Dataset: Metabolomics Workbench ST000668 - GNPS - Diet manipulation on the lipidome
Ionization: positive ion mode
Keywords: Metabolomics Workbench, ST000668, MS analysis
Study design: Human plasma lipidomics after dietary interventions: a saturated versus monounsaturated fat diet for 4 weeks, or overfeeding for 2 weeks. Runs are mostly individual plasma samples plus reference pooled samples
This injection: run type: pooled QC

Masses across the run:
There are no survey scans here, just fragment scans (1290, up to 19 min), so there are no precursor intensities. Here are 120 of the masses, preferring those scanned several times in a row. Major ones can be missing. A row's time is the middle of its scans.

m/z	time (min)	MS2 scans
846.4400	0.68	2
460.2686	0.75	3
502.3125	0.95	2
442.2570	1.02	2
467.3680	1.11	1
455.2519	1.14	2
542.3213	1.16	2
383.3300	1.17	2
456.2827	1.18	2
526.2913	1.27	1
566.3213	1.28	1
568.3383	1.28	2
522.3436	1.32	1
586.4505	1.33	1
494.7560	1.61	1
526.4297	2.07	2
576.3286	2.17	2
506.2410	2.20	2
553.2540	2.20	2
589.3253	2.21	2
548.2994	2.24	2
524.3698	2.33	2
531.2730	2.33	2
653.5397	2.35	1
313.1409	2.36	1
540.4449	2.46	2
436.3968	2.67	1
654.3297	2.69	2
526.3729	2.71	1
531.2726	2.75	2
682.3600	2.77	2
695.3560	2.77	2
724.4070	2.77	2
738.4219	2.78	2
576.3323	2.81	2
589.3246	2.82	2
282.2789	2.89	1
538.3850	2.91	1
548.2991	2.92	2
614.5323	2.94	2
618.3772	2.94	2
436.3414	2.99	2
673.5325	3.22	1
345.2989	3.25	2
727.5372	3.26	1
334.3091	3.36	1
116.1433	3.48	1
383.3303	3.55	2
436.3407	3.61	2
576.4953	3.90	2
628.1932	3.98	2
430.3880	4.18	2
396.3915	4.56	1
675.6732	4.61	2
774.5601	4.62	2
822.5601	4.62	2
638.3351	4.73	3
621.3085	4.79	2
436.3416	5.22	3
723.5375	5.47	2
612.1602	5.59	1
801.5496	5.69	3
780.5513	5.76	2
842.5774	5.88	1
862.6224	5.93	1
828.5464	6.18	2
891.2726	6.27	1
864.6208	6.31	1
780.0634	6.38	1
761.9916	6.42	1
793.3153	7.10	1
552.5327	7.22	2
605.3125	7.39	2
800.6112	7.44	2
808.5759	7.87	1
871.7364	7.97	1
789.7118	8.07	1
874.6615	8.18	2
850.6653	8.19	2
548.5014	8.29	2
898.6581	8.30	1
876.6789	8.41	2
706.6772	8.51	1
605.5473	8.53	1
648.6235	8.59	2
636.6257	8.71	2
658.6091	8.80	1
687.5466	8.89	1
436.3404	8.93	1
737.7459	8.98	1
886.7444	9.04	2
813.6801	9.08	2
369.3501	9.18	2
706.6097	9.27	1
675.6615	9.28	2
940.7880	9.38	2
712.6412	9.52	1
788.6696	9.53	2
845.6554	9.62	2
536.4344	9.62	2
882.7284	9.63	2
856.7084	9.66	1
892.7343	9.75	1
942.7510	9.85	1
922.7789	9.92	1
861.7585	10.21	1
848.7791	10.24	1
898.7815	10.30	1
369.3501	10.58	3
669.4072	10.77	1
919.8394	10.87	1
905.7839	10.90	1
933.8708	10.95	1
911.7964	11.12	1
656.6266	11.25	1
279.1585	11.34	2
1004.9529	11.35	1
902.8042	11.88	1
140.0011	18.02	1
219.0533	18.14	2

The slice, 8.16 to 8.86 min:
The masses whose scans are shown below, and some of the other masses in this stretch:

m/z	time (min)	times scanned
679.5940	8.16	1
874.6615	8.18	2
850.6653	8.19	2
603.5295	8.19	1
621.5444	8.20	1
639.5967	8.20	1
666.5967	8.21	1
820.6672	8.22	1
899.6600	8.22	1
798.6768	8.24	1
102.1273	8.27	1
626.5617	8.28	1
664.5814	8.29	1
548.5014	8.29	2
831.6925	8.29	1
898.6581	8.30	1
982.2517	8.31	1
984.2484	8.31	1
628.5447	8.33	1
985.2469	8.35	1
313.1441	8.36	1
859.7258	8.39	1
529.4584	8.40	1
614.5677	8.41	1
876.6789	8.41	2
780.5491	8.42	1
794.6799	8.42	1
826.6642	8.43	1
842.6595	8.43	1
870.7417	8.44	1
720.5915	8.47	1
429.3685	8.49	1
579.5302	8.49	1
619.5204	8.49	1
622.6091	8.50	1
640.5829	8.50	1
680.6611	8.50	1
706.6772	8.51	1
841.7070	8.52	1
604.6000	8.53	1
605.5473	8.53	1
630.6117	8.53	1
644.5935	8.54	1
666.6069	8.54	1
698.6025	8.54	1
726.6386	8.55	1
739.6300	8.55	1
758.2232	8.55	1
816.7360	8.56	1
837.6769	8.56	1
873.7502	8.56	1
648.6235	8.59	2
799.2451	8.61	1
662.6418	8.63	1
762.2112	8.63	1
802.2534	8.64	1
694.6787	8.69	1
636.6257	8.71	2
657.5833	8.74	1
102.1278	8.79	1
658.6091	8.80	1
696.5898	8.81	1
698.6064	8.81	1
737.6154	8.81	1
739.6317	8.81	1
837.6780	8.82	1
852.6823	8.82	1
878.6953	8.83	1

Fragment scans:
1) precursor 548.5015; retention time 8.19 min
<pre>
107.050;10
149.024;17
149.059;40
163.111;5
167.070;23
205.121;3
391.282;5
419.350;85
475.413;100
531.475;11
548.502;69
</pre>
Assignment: Likely Irganox 1076, CCCCCCCCCCCCCCCCCCOC(=O)CCc1cc(C(C)(C)C)c(O)c(C(C)(C)C)c1 or a close isomer (C35H62O3, [M+NH4]+).
Assigned peaks:
548.502 = C35H66NO3+ (precursor)
531.475 = C35H63O3+ loss of NH3
475.413 = C31H55O3+ loss of C4H11N
419.350 = C27H47O3+ loss of C8H19N
167.070 = C9H11O3+
163.111 = C11H15O+
149.059 = C9H9O2+
107.050 = C7H7O+

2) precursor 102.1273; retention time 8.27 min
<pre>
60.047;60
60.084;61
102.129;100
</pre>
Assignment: Best ion formula, uncertain: C6H16N+. Much of the strong signal is not assigned to this ion.

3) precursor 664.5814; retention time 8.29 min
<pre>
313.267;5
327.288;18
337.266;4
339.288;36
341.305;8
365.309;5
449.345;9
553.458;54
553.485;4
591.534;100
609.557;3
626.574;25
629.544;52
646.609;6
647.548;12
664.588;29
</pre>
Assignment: Best ion formula, uncertain: C41H78NO5+.
Assigned peaks:
664.588 = C41H78NO5+ (precursor)
626.574 = C38H76NO5+ loss of C3H2
591.534 = C38H71O4+ loss of C3H7NO
553.485 = C34H65O5+ loss of C7H13N
341.305 = C21H41O3+
339.288 = C21H39O3+
327.288 = C20H39O3+

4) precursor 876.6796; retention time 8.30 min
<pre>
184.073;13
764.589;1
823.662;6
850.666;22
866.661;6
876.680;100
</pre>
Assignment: Level 3: PC O-44:6 | C52H94NO7P | [M+H]+. Only the total of carbons and double bonds is known.
Assigned peaks:
876.680 = C52H95NO7P+ (precursor)
850.666 = C50H93NO7P+ loss of C2H2
823.662 = C49H92O7P+ loss of C3H3N
764.589 = C45H83NO6P+ loss of C7H12O
184.073 = C5H15NO4P+

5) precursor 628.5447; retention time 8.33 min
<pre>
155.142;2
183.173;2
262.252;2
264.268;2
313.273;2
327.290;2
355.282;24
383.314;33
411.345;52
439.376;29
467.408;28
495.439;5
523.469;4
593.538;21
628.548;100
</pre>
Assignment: Ion formula C37H74NO6+; adduct and structure open.
Assigned peaks:
628.548 = C37H74NO6+ (precursor)
523.469 = C33H63O4+ loss of C4H11NO2
495.439 = C31H59O4+ loss of C6H15NO2
467.408 = C29H55O4+ loss of C8H19NO2
439.376 = C27H51O4+ loss of C10H23NO2
411.345 = C25H47O4+
383.314 = C23H43O4+
355.282 = C21H39O4+
313.273 = C19H37O3+
183.173 = C12H23O+

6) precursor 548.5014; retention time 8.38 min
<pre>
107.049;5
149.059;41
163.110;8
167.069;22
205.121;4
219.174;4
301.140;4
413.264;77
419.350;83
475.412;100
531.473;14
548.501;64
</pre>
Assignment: Likely Irganox 1076, CCCCCCCCCCCCCCCCCCOC(=O)CCc1cc(C(C)(C)C)c(O)c(C(C)(C)C)c1 or a close isomer (C35H62O3, [M+NH4]+).
Assigned peaks:
548.501 = C35H66NO3+ (precursor)
531.473 = C35H63O3+ loss of NH3
475.412 = C31H55O3+ loss of C4H11N
419.350 = C27H47O3+ loss of C8H19N
167.069 = C9H11O3+
163.110 = C11H15O+
149.059 = C9H9O2+
107.049 = C7H7O+

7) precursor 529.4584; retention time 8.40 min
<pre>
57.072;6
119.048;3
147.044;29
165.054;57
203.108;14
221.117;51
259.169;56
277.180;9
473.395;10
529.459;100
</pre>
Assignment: [M+H]+ of C35H60O3; a weak lead is CCCCCCCCCCCCCCCCCCOC(=O)C=Cc1cc(C(C)(C)C)c(O)c(C(C)(C)C)c1 or something close to it. Class: Fatty Acyls.
Assigned peaks:
529.459 = C35H61O3+ (precursor)
473.395 = C31H53O3+ loss of C4H8
277.180 = C17H25O3+
259.169 = C17H23O2+
221.117 = C13H17O3+
165.054 = C9H9O3+
147.044 = C9H7O2+
119.048 = C8H7O+

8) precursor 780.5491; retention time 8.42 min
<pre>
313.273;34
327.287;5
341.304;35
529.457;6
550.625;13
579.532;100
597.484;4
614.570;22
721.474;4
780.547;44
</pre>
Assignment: Likely the lipid PC 34:2 (C42H80NO8P, [M+Na]+).
Assigned peaks:
780.547 = C42H80NNaO8P+ (precursor)
721.474 = C39H71NaO8P+ loss of C3H9N
614.570 = C37H76NO5+ loss of C5H4NaO3P
341.304 = C21H41O3+
327.287 = C20H39O3+
313.273 = C19H37O3+

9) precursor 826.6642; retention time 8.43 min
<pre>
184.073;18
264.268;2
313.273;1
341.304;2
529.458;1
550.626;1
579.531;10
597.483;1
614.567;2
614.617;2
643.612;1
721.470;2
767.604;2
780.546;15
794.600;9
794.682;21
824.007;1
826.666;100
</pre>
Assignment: Lipid: PC O-40:3 (C48H92NO7P, [M+H]+).
Assigned peaks:
826.666 = C48H93NO7P+ (precursor)
597.483 = C32H70O7P+
579.531 = C37H71O4+
550.626 = C38H80N+
341.304 = C21H41O3+
313.273 = C19H37O3+
264.268 = C18H34N+
184.073 = C5H15NO4P+

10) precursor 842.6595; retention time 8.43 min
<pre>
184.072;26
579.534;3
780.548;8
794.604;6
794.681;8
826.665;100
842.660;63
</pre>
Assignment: Ion formula C48H93NO8P+; adduct and structure open.

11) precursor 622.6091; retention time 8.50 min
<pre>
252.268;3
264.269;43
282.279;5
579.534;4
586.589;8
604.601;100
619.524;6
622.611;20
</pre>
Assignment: ceramide; Cer 18:1;O2/22:0; C40H79NO3; [M+H]+. Double-bond positions are not determined.
Assigned peaks:
622.611 = C40H80NO3+ (precursor)
604.601 = C40H78NO2+ loss of H2O
586.589 = C40H76NO+ loss of 2 H2O
282.279 = C18H36NO+
264.269 = C18H34N+

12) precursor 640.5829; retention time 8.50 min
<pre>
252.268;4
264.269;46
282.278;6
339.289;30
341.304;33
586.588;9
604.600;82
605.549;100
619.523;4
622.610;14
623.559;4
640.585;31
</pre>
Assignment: Ion formula C39H78NO5+; adduct and structure open. Class: Glycerolipids.
Assigned peaks:
640.585 = C39H78NO5+ (precursor)
623.559 = C39H75O5+ loss of NH3
605.549 = C39H73O4+ loss of H2O + NH3
341.304 = C21H41O3+
339.289 = C21H39O3+
282.278 = C18H36NO+
264.269 = C18H34N+

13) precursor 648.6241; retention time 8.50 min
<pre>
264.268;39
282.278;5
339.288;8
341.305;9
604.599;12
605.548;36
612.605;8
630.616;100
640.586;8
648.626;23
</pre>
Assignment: Fragments are those of a ceramide. Mass fits Cer 18:1;O2/24:1, C42H81NO3, as [M+H]+.
Assigned peaks:
648.626 = C42H82NO3+ (precursor)
630.616 = C42H80NO2+ loss of H2O
612.605 = C42H78NO+ loss of 2 H2O
604.599 = C40H78NO2+ loss of C2H4O
341.305 = C21H41O3+
339.288 = C21H39O3+
282.278 = C18H36NO+
264.268 = C18H34N+

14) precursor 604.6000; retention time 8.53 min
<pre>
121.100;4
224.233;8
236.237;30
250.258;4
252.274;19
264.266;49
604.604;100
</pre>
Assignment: Comes out with scan 11, and together they fit one molecule, C40H79NO3, as [M+H]+ there and [M+H-H2O]+ here. The ion is then C40H78NO2+.
Assigned peaks:
604.604 = C40H78NO2+ (precursor)
264.266 = C18H34N+
236.237 = C16H30N+
121.100 = C9H13+

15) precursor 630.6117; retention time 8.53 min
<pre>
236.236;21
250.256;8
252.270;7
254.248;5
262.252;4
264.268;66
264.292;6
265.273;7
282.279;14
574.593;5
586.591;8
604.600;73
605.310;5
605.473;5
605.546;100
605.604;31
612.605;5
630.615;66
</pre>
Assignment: Appears at about the same time as scan 13, and together they fit one molecule, C42H81NO3, as [M+H]+ there and [M+H-H2O]+ here. The ion is then C42H80NO2+.
Assigned peaks:
630.615 = C42H80NO2+ (precursor)
612.605 = C42H78NO+ loss of H2O
604.600 = C40H78NO2+ loss of C2H2
586.591 = C40H76NO+ loss of C2H4O
574.593 = C39H76NO+ loss of C3H4O
282.279 = C18H36NO+
264.268 = C18H34N+
254.248 = C16H32NO+
252.270 = C17H34N+
236.236 = C16H30N+

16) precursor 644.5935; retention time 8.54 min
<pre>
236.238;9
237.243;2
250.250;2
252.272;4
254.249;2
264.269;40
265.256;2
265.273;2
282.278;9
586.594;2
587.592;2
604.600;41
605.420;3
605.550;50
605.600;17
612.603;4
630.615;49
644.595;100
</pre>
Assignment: Comes out with scan 11, and the two masses fit one molecule, C40H79NO3, as [M+H]+ there and [M+Na]+ here. The ion is then C40H79NNaO3+.

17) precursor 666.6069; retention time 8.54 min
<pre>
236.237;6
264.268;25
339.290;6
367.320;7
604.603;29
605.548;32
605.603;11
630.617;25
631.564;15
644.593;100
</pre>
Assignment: Reads as inorganic or metal-containing ion.

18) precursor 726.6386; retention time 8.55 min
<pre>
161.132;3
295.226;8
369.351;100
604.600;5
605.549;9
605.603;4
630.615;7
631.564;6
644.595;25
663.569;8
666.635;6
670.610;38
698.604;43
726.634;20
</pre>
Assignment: Best ion formula, uncertain: C47H84NO4+.
Assigned peaks:
726.634 = C47H84NO4+ (precursor)
698.604 = C45H80NO4+ loss of C2H4
670.610 = C44H80NO3+ loss of C3H4O
663.569 = C45H75O3+
644.595 = C42H78NO3+ loss of C5H6O
631.564 = C41H75O4+ loss of C6H9N
630.615 = C42H80NO2+ loss of C5H4O2
605.549 = C39H73O4+ loss of C8H11N
604.600 = C40H78NO2+ loss of C7H6O2
369.351 = C27H45+
295.226 = C18H31O3+

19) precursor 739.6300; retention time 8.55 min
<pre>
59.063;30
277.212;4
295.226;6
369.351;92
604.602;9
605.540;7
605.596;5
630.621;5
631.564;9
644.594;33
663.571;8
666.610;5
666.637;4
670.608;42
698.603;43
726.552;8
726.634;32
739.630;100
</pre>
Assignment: Best ion formula, uncertain: C47H83N2O4+. This ion alone may not settle the call.
Assigned peaks:
739.630 = C47H83N2O4+ (precursor)
698.603 = C45H80NO4+ loss of C2H3N
670.608 = C44H80NO3+ loss of C3H3NO
663.571 = C45H75O3+ loss of C2H8N2O
644.594 = C42H78NO3+ loss of C5H5NO
631.564 = C41H75O4+ loss of C6H8N2
630.621 = C42H80NO2+ loss of C5H3NO2
605.596 = C39H77N2O2+ loss of C8H6O2
605.540 = C41H69N2O+ loss of C6H14O3
604.602 = C40H78NO2+ loss of C7H5NO2
369.351 = C27H45+
295.226 = C18H31O3+
277.212 = C13H29N2O4+

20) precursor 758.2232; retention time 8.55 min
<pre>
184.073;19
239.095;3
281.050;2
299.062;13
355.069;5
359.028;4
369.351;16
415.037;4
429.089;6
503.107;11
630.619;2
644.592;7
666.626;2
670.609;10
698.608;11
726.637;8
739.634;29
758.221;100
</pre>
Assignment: Reads as siloxane background ion. A better scan would help confirm this.

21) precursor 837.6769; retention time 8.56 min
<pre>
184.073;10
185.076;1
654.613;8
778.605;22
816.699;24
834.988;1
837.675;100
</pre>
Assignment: Ion formula C47H95N2NaO6P+; adduct and structure open.
Assigned peaks:
837.675 = C47H95N2NaO6P+ (precursor)
778.605 = C44H86NNaO6P+ loss of C3H9N

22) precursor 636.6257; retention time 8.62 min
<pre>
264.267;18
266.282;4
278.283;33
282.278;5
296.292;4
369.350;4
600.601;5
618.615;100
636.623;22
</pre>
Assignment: Ion formula C41H82NO3+; adduct and structure open. Class: Sphingolipids.
Assigned peaks:
636.623 = C41H82NO3+ (precursor)
618.615 = C41H80NO2+ loss of H2O
282.278 = C18H36NO+
278.283 = C19H36N+
264.267 = C18H34N+

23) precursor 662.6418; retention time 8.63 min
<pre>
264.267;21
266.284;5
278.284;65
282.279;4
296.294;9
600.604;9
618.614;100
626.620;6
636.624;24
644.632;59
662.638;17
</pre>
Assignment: Best ion formula, uncertain: C43H84NO3+.
Assigned peaks:
662.638 = C43H84NO3+ (precursor)
644.632 = C43H82NO2+ loss of H2O
636.624 = C41H82NO3+ loss of C2H2
626.620 = C43H80NO+ loss of 2 H2O
618.614 = C41H80NO2+ loss of C2H4O
600.604 = C41H78NO+ loss of C2H6O2
296.294 = C19H38NO+
278.284 = C19H36N+
266.284 = C18H36N+
264.267 = C18H34N+

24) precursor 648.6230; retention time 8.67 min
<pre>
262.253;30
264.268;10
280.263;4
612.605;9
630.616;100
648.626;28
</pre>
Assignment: Ion formula C42H82NO3+; adduct and structure open. Class: Sphingolipids.
Assigned peaks:
648.626 = C42H82NO3+ (precursor)
630.616 = C42H80NO2+ loss of H2O
612.605 = C42H78NO+ loss of 2 H2O
264.268 = C18H34N+
262.253 = C18H32N+

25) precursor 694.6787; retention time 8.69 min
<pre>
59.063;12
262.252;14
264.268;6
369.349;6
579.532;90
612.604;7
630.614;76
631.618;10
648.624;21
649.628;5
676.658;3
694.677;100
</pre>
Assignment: Reads as inorganic or metal-containing ion.

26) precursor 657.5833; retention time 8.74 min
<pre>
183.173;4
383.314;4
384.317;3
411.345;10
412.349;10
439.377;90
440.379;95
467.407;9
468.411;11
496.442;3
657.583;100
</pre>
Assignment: Ion formula C39H78NO6+; adduct and structure open. What was isolated is the M+1 isotope of that ion.

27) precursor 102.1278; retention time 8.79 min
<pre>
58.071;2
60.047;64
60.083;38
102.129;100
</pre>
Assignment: Best ion formula, uncertain: C6H16N+.

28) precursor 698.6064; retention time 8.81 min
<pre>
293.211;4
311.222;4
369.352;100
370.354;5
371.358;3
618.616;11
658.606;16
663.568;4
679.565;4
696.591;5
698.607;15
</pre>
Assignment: Likely formula C45H76O4 ([M+NH4]+, ion C45H80NO4+).
Assigned peaks:
698.607 = C45H80NO4+ (precursor)
369.352 = C27H45+
311.222 = C18H31O4+
293.211 = C18H29O3+

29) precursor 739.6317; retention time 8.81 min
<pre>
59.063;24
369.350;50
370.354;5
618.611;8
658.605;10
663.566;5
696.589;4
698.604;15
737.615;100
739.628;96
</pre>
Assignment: Best ion formula, uncertain: C47H83N2O4+. This ion alone may not settle the call.

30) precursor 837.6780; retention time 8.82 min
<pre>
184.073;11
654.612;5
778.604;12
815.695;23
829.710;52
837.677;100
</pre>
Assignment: Best ion formula, uncertain: C47H95N2NaO6P+.

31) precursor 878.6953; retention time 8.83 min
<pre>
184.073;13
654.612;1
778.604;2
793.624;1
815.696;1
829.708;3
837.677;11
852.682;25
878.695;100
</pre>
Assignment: Lipid: PC O-44:5 (C52H96NO7P, [M+H]+).
Assigned peaks:
878.695 = C52H97NO7P+ (precursor)
852.682 = C50H95NO7P+ loss of C2H2
837.677 = C50H94O7P+ loss of C2H3N
184.073 = C5H15NO4P+

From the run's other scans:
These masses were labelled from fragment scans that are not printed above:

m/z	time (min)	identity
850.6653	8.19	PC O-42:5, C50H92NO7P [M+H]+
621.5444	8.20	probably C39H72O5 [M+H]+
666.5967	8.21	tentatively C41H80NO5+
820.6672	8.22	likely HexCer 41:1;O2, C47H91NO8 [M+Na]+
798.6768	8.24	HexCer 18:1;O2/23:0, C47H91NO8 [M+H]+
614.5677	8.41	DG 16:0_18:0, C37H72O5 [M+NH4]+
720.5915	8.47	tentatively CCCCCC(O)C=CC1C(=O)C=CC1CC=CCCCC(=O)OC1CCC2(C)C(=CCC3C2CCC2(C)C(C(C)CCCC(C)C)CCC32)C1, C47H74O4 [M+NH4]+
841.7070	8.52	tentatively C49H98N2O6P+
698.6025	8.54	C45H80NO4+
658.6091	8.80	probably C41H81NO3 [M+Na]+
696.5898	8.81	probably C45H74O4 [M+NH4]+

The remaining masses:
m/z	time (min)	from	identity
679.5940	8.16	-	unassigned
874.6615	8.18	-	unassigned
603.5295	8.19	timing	probably [M+H-H2O]+ of the molecule that gives 621.5444 (C39H72O5)
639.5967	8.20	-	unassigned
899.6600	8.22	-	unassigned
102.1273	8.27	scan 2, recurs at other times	tentatively C6H16N+ (the spectrum may be mixed) (perhaps background, or a peak's tail)
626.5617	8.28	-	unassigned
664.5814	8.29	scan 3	tentatively C41H78NO5+
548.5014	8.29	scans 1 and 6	likely Irganox 1076 or an isomer, C35H62O3 [M+NH4]+, usually a lab contaminant
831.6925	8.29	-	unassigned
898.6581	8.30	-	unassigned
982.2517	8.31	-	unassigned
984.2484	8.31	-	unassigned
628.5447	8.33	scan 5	C37H74NO6+
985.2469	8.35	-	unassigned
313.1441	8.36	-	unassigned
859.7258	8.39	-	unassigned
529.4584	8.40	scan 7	tentatively CCCCCCCCCCCCCCCCCCOC(=O)C=Cc1cc(C(C)(C)C)c(O)c(C(C)(C)C)c1 or an isomer, C35H60O3 [M+H]+, usually a lab contaminant
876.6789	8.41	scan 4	PC O-44:6, C52H94NO7P [M+H]+
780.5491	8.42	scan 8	likely PC 34:2, C42H80NO8P [M+Na]+
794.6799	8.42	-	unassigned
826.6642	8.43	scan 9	PC O-40:3, C48H92NO7P [M+H]+
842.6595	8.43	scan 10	probably C48H93NO8P+
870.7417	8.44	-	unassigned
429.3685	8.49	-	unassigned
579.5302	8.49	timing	probably [M+H-H2O]+ of the molecule that gives 614.5677 (DG 16:0_18:0)
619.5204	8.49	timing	probably [M+Na]+ of the molecule that gives 614.5677 (DG 16:0_18:0)
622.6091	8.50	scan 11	Cer 18:1;O2/22:0, C40H79NO3 [M+H]+
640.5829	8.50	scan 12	C39H78NO5+
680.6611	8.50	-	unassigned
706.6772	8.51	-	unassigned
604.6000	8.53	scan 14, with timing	probably [M+H-H2O]+ of the molecule that gives 622.6091 (Cer 18:1;O2/22:0)
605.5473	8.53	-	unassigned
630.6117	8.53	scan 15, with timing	probably [M+H-H2O]+ of the molecule that gives 648.6235 (Cer 18:1;O2/24:1)
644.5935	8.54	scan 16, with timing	probably [M+Na]+ of the molecule that gives 622.6091 (Cer 18:1;O2/22:0)
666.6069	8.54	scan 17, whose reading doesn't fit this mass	unassigned
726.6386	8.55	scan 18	tentatively C47H84NO4+
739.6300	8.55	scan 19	tentatively C47H83N2O4+
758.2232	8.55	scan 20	probably a siloxane background ion
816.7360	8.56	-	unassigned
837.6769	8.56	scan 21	C47H95N2NaO6P+
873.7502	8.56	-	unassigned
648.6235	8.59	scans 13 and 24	Cer 18:1;O2/24:1, C42H81NO3 [M+H]+
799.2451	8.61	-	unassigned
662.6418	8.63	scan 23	tentatively C43H84NO3+
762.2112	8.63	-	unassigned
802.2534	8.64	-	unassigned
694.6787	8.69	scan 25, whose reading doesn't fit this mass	unassigned
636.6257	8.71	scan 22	C41H82NO3+
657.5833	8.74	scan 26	perhaps an isotope peak of C39H78NO6+
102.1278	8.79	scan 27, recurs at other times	tentatively C6H16N+ (perhaps background, or a peak's tail)
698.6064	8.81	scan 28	probably C45H76O4 [M+NH4]+
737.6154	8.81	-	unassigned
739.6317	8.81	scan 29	tentatively C47H83N2O4+
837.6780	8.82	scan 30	tentatively C47H95N2NaO6P+
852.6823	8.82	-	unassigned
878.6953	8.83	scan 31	PC O-44:5, C52H96NO7P [M+H]+

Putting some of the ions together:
- At 8.20 min, 2 masses probably come from one molecule, C39H72O5: 621.5444 [M+H]+ and 603.5295 [M+H-H2O]+.
- At 8.41 min, 3 masses probably come from one molecule, DG 16:0_18:0 (C37H72O5): 614.5677 [M+NH4]+, 619.5204 [M+Na]+ and 579.5302 [M+H-H2O]+.
- At 8.50 min, 3 masses probably come from one molecule, Cer 18:1;O2/22:0 (C40H79NO3): 622.6091 [M+H]+, 644.5935 [M+Na]+ and 604.6000 [M+H-H2O]+.
- At 8.59 min, 2 masses probably come from one molecule, Cer 18:1;O2/24:1 (C42H81NO3): 648.6235 [M+H]+ and 630.6117 [M+H-H2O]+.